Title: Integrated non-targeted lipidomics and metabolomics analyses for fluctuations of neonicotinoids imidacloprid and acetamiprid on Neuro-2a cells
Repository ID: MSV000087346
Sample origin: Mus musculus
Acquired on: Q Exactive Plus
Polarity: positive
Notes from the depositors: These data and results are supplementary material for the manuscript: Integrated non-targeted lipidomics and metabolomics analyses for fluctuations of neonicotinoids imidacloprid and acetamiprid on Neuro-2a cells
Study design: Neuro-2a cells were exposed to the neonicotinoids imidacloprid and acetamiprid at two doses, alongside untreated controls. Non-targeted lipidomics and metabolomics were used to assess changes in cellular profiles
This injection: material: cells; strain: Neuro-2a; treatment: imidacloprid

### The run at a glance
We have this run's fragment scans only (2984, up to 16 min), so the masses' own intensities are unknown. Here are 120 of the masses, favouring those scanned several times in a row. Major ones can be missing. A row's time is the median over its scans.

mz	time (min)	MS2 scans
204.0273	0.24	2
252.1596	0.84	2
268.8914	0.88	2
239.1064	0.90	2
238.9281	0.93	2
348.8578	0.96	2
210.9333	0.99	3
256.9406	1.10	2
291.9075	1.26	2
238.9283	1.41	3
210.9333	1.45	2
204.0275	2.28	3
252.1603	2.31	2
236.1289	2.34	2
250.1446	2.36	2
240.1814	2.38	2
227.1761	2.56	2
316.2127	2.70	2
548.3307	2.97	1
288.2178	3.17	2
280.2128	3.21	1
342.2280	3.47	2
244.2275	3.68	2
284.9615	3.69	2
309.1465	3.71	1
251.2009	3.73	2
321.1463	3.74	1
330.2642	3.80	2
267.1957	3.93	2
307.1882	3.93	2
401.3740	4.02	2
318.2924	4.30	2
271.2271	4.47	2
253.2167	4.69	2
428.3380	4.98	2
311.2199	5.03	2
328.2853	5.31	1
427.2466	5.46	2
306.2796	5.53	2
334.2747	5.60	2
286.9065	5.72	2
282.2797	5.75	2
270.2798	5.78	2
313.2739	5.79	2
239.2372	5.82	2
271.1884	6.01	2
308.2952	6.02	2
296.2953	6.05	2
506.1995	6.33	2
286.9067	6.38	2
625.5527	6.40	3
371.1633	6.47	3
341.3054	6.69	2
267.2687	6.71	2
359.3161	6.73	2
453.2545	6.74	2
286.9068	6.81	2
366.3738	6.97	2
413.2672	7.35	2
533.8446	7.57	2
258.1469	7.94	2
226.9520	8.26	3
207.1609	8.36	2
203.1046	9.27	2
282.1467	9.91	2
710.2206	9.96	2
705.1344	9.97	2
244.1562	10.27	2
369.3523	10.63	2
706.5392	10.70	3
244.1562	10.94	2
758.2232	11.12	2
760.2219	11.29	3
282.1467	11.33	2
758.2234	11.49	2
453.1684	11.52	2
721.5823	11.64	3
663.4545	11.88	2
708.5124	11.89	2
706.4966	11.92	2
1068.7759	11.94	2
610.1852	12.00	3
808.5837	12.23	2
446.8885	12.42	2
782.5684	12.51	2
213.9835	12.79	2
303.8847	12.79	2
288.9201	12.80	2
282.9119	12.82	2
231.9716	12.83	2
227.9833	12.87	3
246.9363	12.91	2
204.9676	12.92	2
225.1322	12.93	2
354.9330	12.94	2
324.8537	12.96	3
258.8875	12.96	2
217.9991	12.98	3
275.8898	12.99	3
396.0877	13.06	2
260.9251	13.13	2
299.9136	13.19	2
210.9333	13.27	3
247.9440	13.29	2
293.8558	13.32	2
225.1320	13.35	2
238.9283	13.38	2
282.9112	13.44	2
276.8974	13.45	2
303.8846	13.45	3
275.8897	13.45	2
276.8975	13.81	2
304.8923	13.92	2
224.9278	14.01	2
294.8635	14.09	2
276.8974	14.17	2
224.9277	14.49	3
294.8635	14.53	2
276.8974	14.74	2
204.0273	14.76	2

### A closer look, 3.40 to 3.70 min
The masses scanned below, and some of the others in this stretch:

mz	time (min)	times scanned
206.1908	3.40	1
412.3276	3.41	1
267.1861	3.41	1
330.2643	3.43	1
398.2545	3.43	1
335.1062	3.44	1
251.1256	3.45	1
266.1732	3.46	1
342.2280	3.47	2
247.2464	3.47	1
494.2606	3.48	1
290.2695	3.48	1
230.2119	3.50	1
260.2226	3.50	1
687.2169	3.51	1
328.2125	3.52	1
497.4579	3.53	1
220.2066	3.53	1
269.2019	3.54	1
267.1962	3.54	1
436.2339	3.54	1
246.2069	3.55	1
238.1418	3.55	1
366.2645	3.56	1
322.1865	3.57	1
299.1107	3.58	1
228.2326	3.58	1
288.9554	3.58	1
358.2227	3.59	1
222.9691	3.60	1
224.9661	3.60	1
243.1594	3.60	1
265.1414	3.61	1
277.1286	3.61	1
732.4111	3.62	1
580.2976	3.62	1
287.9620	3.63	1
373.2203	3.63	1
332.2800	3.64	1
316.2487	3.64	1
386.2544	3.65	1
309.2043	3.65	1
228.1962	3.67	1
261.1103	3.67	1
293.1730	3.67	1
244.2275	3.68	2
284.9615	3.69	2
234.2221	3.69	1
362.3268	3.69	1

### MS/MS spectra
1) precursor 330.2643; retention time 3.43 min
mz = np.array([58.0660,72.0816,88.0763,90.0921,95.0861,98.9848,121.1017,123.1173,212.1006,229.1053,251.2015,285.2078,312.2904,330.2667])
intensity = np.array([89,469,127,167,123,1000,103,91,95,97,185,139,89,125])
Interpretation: Ion formula probably C18H36NO4+.
Annotated peaks: 58.0660 C3H8N+; 72.0816 C4H10N+; 88.0763 C4H10NO+; 90.0921 C4H12NO+; 95.0861 C7H11+; 121.1017 C9H13+; 123.1173 C9H15+; 251.2015 C16H27O2+; 285.2078 C16H29O4+; 330.2667 precursor

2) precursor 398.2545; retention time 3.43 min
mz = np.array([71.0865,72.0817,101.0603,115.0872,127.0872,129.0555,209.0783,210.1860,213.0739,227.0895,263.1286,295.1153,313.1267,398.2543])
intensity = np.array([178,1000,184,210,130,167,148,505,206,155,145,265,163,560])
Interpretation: Ion formula probably C21H36NO6+. This scan alone may not settle the call.
Annotated peaks: 71.0865 C5H11+; 72.0817 C4H10N+; 101.0603 C5H9O2+; 129.0555 C6H9O3+; 210.1860 C13H24NO+; 398.2543 precursor

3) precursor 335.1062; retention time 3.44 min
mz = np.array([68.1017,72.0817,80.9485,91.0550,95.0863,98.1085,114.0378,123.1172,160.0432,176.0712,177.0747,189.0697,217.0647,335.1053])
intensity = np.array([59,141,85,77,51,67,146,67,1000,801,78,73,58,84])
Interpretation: C16H18N2O4S, [M+H]+: Penicillin G or an isomer (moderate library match). CC1(C)SC2C(NC(=O)Cc3ccccc3)C(=O)N2C1C(=O)O. Class: Organic acids and derivatives > Carboxylic acids and derivatives.
Annotated peaks: 91.0550 C7H7+; 114.0378 C5H8NS+; 160.0432 C6H10NO2S+; 176.0712 C10H10NO2+; 189.0697 C7H13N2O2S+; 217.0647 C8H13N2O3S+; 335.1053 precursor

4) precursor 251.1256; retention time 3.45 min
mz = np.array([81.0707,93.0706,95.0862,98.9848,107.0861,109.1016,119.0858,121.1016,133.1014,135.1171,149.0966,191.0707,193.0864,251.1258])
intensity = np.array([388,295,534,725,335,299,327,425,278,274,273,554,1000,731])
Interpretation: Ion formula probably C12H20NaO4+. The call may need more than this one scan.
Annotated peaks: 81.0707 C6H9+; 93.0706 C7H9+; 95.0862 C7H11+; 107.0861 C8H11+; 109.1016 C8H13+; 119.0858 C9H11+; 121.1016 C9H13+; 133.1014 C10H13+; 135.1171 C10H15+; 149.0966 C10H13O+; 251.1258 precursor

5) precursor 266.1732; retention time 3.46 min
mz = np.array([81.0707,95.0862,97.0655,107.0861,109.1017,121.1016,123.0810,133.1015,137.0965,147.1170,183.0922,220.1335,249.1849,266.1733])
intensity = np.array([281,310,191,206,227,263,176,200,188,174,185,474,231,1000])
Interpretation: Likely formula C13H25NO3 ([M+Na]+, ion C13H25NNaO3+). Class: Fatty Acyls. Another ion of the same compound would help confirm this.
Annotated peaks: 81.0707 C6H9+; 95.0862 C7H11+; 97.0655 C6H9O+; 107.0861 C8H11+; 109.1017 C8H13+; 121.1016 C9H13+; 123.0810 C8H11O+; 133.1015 C10H13+; 137.0965 C9H13O+; 147.1170 C11H15+; 266.1733 precursor

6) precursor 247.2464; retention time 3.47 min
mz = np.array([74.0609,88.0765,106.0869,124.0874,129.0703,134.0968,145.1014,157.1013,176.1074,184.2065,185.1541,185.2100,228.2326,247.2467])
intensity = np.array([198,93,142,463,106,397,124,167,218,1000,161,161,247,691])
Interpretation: Ion formula probably C14H32NO2+. The selected precursor is its M+1 isotope peak.

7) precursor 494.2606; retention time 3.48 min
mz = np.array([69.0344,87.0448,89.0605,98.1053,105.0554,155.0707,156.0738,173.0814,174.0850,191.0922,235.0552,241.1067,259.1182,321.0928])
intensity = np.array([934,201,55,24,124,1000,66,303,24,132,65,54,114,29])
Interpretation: Likely formula C22H36O11 ([M+NH4]+, ion C22H40NO11+). Class: Carboxylic acids and derivatives.
Candidates for C22H36O11 [M+NH4]+, with the chance of each: CCOC(=O)CC(C)OC(=O)CC(C)OC(=O)CC(C)OC(=O)CC(C)OC(=O)CC(C)O (in silico) (0.19); not listed (0.81)
Annotated peaks: 69.0344 C4H5O+; 87.0448 C4H7O2+; 89.0605 C4H9O2+; 105.0554 C4H9O3+; 155.0707 C8H11O3+; 173.0814 C8H13O4+; 191.0922 C8H15O5+; 259.1182 C12H19O6+

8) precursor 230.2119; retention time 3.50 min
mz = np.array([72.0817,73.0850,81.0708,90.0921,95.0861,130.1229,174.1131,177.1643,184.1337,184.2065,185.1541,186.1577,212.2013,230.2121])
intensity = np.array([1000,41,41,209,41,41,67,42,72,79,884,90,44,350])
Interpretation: Likely formula C13H27NO2 ([M+H]+, ion C13H28NO2+).
Annotated peaks: 72.0817 C4H10N+; 81.0708 C6H9+; 90.0921 C4H12NO+; 95.0861 C7H11+; 130.1229 C7H16NO+; 177.1643 C13H21+; 184.2065 C12H26N+; 185.1541 C11H21O2+; 212.2013 C13H26NO+; 230.2121 precursor

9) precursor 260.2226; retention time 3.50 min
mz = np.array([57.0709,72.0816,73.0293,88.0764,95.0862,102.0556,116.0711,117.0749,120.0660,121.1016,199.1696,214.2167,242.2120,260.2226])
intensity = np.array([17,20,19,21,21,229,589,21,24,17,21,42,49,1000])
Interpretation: Likely formula C14H29NO3 ([M+H]+, ion C14H30NO3+).
Annotated peaks: 102.0556 C4H8NO2+; 116.0711 C5H10NO2+; 120.0660 C4H10NO3+; 214.2167 C13H28NO+; 242.2120 C14H28NO2+; 260.2226 precursor

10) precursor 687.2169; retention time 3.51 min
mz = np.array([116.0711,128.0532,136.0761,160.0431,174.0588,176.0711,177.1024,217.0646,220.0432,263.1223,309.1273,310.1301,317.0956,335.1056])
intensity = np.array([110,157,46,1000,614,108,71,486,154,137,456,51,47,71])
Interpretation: [M+H]+ of C32H38N4O9S2; a weak lead is CC1(C)SC(C(NC(=O)Cc2ccccc2)C(=O)N2C(C(NC(=O)Cc3ccccc3)C(=O)O)SC(C)(C)C2C(=O)O)NC1C(=O)O or something close to it.
Annotated peaks: 116.0711 C5H10NO2+; 128.0532 C6H10NS+; 136.0761 C8H10NO+; 160.0431 C6H10NO2S+; 174.0588 C7H12NO2S+; 176.0711 C10H10NO2+; 177.1024 C10H13N2O+; 217.0646 C8H13N2O3S+; 220.0432 C11H10NO2S+; 263.1223 C14H19N2OS+; 309.1273 C15H21N2O3S+

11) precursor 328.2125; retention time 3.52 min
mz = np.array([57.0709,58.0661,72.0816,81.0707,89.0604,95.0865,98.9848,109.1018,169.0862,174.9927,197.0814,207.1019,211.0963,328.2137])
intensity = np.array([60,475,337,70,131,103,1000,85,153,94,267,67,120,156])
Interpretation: Ion formula probably C17H30NO5+. The call may need more than this one scan.
Annotated peaks: 57.0709 C4H9+; 81.0707 C6H9+; 95.0865 C7H11+; 109.1018 C8H13+; 169.0862 C9H13O3+; 197.0814 C10H13O4+; 328.2137 precursor

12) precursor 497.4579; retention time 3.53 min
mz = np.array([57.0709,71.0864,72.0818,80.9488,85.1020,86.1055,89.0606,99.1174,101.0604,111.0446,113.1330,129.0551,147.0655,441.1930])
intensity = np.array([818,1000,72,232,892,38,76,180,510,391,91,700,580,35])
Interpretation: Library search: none. Formula candidates: C31H61O4+, score 0.89. The first would be C31H60O4 as [M+H]+. If C31H61O4+: assigned ions: 147.0655 C6H11O4+, 129.0551 C6H9O3+, 113.1330 C8H17+, 111.0446 C6H7O2+, 101.0604 C5H9O2+, 99.1174 C7H15+, 85.1020 C6H13+, 71.0864 C5H11+, 57.0709 C4H9+.

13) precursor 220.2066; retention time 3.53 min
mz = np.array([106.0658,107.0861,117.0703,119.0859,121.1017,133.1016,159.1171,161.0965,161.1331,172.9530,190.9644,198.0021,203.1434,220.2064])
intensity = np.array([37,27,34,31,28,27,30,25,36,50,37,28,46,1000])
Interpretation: Ion formula probably C15H26N+.

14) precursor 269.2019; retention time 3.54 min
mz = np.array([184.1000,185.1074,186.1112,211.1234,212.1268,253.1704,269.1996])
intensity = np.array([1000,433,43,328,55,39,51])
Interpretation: Neutral formula C18H24N2 ([M+H]+); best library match 6PPD, SMILES c1cc(NC(C)CC(C)C)ccc1Nc1ccccc1. Could also be N-(4-Methylpentan-2-yl)-N-phenylbenzene-1,4-diamine (CC(C)CC(C)N(c1ccccc1)c1ccc(N)cc1).
Annotated peaks: 184.1000 C12H12N2+•; 185.1074 C12H13N2+; 211.1234 C14H15N2+; 253.1704 C17H21N2+; 269.1996 precursor

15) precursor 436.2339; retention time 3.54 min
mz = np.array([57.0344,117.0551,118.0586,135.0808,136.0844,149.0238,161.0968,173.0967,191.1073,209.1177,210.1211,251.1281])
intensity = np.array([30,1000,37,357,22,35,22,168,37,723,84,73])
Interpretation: Likely formula C23H30O7 ([M+NH4]+, ion C23H34NO7+). Class: Benzene and substituted derivatives.
Candidates for C23H30O7 [M+NH4]+, with the chance of each: CC(=O)OCC(O)COc1ccc(C(C)(C)c2ccc(OCC(O)CO)cc2)cc1 (in silico) (0.20); CC(=O)OC(CO)COc1ccc(C(C)(C)c2ccc(OCC(O)CO)cc2)cc1 (in silico) (0.04); not listed (0.76)
Annotated peaks: 117.0551 C5H9O3+; 135.0808 C9H11O+; 173.0967 C12H13O+; 209.1177 C12H17O3+; 251.1281 C14H19O4+

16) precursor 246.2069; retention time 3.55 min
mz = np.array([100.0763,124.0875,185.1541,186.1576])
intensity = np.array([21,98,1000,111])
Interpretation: Ion formula probably C13H28NO3+. Class: Fatty Acyls.
Annotated peaks: 185.1541 C11H21O2+

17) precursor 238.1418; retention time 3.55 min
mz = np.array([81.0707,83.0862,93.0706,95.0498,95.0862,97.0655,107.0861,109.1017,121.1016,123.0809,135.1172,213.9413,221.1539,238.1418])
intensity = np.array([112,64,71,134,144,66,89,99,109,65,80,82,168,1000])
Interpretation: Ion formula C11H21NNaO3+; adduct and structure open. Class: Carboxylic acids and derivatives. Another ion of the same compound would help confirm this.
Annotated peaks: 81.0707 C6H9+; 83.0862 C6H11+; 93.0706 C7H9+; 95.0498 C6H7O+; 95.0862 C7H11+; 97.0655 C6H9O+; 107.0861 C8H11+; 109.1017 C8H13+; 121.1016 C9H13+; 123.0809 C8H11O+; 135.1172 C10H15+; 238.1418 precursor

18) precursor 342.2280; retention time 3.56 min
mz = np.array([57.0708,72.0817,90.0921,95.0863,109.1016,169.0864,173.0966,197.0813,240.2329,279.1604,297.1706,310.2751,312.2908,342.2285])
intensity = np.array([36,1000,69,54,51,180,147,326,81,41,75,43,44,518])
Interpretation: Ion formula probably C18H32NO5+.
Annotated peaks: 72.0817 C4H10N+; 90.0921 C4H12NO+; 95.0863 C7H11+; 109.1016 C8H13+; 169.0864 C9H13O3+; 173.0966 C12H13O+; 197.0813 C10H13O4+; 240.2329 C15H30NO+; 279.1604 C16H23O4+; 297.1706 C16H25O5+; 342.2285 precursor

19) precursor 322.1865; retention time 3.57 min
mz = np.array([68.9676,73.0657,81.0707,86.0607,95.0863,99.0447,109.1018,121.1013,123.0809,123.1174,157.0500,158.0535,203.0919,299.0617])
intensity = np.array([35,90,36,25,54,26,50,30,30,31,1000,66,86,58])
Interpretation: Ion formula probably C14H28NO7+.
Annotated peaks: 73.0657 C4H9O+; 95.0863 C7H11+; 109.1018 C8H13+; 157.0500 C7H9O4+; 203.0919 C9H15O5+

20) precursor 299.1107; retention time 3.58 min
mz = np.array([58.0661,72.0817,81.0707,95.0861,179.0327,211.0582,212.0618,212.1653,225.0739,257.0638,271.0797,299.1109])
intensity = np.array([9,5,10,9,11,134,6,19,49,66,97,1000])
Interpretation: Likely Triethyl citrate, CCOC(=O)CC(O)(CC(=O)OCC)C(=O)OCC (C12H20O7, [M+Na]+). Class: Carboxylic acids and derivatives.
Candidates for C12H20O7 [M+Na]+, with the chance of each: Triethyl citrate, CCOC(=O)CC(O)(CC(=O)OCC)C(=O)OCC (0.89); not listed (0.11)
Annotated peaks: 81.0707 C6H9+; 95.0861 C7H11+; 179.0327 C7H8NaO4+; 211.0582 C8H12NaO5+; 225.0739 C9H14NaO5+; 257.0638 C9H14NaO7+; 271.0797 C10H16NaO7+; 299.1109 precursor

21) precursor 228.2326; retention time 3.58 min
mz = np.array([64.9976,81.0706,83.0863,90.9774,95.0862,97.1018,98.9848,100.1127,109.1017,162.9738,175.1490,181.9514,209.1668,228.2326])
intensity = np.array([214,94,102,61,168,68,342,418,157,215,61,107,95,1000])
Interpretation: Ion formula probably C14H30NO+.

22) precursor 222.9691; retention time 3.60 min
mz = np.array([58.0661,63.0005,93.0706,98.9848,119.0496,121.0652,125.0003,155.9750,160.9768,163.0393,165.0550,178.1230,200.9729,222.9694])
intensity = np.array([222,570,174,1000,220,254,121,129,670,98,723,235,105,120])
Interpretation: Ion formula C4H10Cl2O4P+; adduct and structure open.

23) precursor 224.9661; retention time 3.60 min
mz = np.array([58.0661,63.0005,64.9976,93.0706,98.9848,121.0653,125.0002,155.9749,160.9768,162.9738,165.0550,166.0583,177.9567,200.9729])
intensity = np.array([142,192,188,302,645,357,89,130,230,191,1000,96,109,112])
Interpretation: Ion formula probably C4H10Cl2O4P+. The selected precursor is its M+2 isotope peak.

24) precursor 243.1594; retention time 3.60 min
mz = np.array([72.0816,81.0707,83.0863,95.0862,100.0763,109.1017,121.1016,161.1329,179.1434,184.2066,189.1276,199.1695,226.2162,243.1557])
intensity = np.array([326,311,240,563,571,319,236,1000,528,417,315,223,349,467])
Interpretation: A weak lead: FA 13:2;O2, C13H22O4, [M+H]+.
Annotated peaks: 81.0707 C6H9+; 83.0863 C6H11+; 95.0862 C7H11+; 109.1017 C8H13+; 121.1016 C9H13+; 161.1329 C12H17+; 179.1434 C12H19O+; 189.1276 C13H17O+; 199.1695 C12H23O2+

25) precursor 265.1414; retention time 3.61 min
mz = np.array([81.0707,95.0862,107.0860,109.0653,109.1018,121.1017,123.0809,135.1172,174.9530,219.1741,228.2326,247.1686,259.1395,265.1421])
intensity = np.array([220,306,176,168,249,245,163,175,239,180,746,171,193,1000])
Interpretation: Appears at about the same time as scan 24, and the two masses fit one molecule, C13H22O4, as [M+H]+ there and [M+Na]+ here. So this ion is probably C13H22NaO4+.
Annotated peaks: 81.0707 C6H9+; 95.0862 C7H11+; 107.0860 C8H11+; 109.0653 C7H9O+; 109.1018 C8H13+; 121.1017 C9H13+; 123.0809 C8H11O+; 135.1172 C10H15+; 265.1421 precursor

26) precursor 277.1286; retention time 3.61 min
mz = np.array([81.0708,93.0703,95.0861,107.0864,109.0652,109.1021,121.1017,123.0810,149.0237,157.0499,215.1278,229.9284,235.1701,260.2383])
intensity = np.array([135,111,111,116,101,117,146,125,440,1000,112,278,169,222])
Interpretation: Elutes with scan 20, and together they fit one molecule, C12H20O7, as [M+Na]+ there and [M+H]+ here. [M+H]+ of C12H20O7; best candidate, uncertain: Triethyl citrate, CCOC(=O)CC(O)(CC(=O)OCC)C(=O)OCC.
Candidates for C12H20O7 [M+H]+, with the chance of each: Triethyl citrate, CCOC(=O)CC(O)(CC(=O)OCC)C(=O)OCC (0.58); diethyl 3-hydroxy-3-(2-methoxyacetyl)pentanedioate, CCOC(=O)CC(O)(CC(=O)OCC)C(=O)COC (0.04); not listed (0.38)
Annotated peaks: 81.0708 C6H9+; 93.0703 C7H9+; 95.0861 C7H11+; 107.0864 C8H11+; 109.0652 C7H9O+; 109.1021 C8H13+; 121.1017 C9H13+; 123.0810 C8H11O+; 149.0237 C8H5O3+; 157.0499 C7H9O4+; 215.1278 C11H19O4+

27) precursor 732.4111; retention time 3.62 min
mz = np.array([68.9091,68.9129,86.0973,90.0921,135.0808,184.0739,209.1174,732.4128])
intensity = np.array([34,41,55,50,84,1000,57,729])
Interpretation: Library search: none. Formula candidates: C43H58NO9+, score 0.25. Low-mass fragments fit 86.0973 C5H12N+.

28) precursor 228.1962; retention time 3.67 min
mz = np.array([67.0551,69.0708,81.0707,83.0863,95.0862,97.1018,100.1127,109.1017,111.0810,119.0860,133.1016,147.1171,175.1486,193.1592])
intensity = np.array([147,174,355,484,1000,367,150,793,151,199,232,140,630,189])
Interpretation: Ion formula C13H26NO2+; adduct and structure open. Class: Fatty Acyls.
Annotated peaks: 67.0551 C5H7+; 69.0708 C5H9+; 81.0707 C6H9+; 83.0863 C6H11+; 95.0862 C7H11+; 97.1018 C7H13+; 100.1127 C6H14N+; 109.1017 C8H13+; 111.0810 C7H11O+; 119.0860 C9H11+; 133.1016 C10H13+; 147.1171 C11H15+; 175.1486 C13H19+; 193.1592 C13H21O+

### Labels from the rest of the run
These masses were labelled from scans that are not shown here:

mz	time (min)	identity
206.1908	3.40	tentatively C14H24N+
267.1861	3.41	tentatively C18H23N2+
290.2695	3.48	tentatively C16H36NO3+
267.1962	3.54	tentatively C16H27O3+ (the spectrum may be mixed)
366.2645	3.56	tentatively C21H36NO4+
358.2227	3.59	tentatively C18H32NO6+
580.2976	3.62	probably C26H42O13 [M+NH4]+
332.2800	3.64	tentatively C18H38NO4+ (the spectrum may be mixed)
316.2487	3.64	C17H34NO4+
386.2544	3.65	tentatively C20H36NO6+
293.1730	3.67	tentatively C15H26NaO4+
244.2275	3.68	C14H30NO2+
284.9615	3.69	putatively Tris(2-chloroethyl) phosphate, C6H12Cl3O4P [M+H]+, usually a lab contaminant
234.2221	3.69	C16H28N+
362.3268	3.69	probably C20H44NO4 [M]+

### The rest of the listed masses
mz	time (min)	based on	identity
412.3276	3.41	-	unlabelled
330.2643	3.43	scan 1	tentatively C18H36NO4+
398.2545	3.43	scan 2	tentatively C21H36NO6+
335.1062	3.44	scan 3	tentatively Penicillin G or an isomer, C16H18N2O4S [M+H]+
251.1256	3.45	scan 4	tentatively C12H20NaO4+
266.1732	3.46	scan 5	probably C13H25NO3 [M+Na]+
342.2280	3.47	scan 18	tentatively C18H32NO5+
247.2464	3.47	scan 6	perhaps an isotope peak of C14H32NO2+
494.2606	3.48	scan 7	probably C22H36O11 [M+NH4]+
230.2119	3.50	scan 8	probably C13H27NO2 [M+H]+
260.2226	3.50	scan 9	probably C14H29NO3 [M+H]+
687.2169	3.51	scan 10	tentatively CC1(C)SC(C(NC(=O)Cc2ccccc2)C(=O)N2C(C(NC(=O)Cc3ccccc3)C(=O)O)SC(C)(C)C2C(=O)O)NC1C(=O)O or an isomer, C32H38N4O9S2 [M+H]+
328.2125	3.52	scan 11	tentatively C17H30NO5+
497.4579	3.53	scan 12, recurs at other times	unlabelled (perhaps background, or a peak's tail)
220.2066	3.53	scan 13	tentatively C15H26N+
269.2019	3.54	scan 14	putatively 6PPD or an isomer, C18H24N2 [M+H]+, usually a lab contaminant
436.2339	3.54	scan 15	probably C23H30O7 [M+NH4]+
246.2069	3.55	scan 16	tentatively C13H28NO3+
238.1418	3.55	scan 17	probably C11H21NNaO3+
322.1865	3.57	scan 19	tentatively C14H28NO7+
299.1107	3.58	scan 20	likely Triethyl citrate, C12H20O7 [M+Na]+, usually a lab contaminant
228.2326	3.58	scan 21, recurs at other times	tentatively C14H30NO+ (perhaps background, or a peak's tail)
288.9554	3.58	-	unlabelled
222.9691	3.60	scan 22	probably C4H10Cl2O4P+
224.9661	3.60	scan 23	perhaps an isotope peak of C4H10Cl2O4P+
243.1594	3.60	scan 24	tentatively FA 13:2;O2, C13H22O4 [M+H]+
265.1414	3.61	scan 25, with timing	probably [M+Na]+ of the molecule that gives 243.1594 (tentatively FA 13:2;O2)
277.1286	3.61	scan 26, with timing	probably [M+H]+ of the molecule that gives 299.1107 (likely Triethyl citrate), usually a lab contaminant
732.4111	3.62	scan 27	unlabelled
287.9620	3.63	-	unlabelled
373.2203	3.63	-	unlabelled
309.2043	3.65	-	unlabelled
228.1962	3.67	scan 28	C13H26NO2+
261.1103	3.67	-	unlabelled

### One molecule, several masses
- At 3.58 min, 2 masses probably come from one molecule, likely Triethyl citrate (C12H20O7), usually a lab contaminant: 299.1107 [M+Na]+ and 277.1286 [M+H]+.
- At 3.60 min, 2 masses probably come from one molecule, tentatively FA 13:2;O2 (C13H22O4): 243.1594 [M+H]+ and 265.1414 [M+Na]+.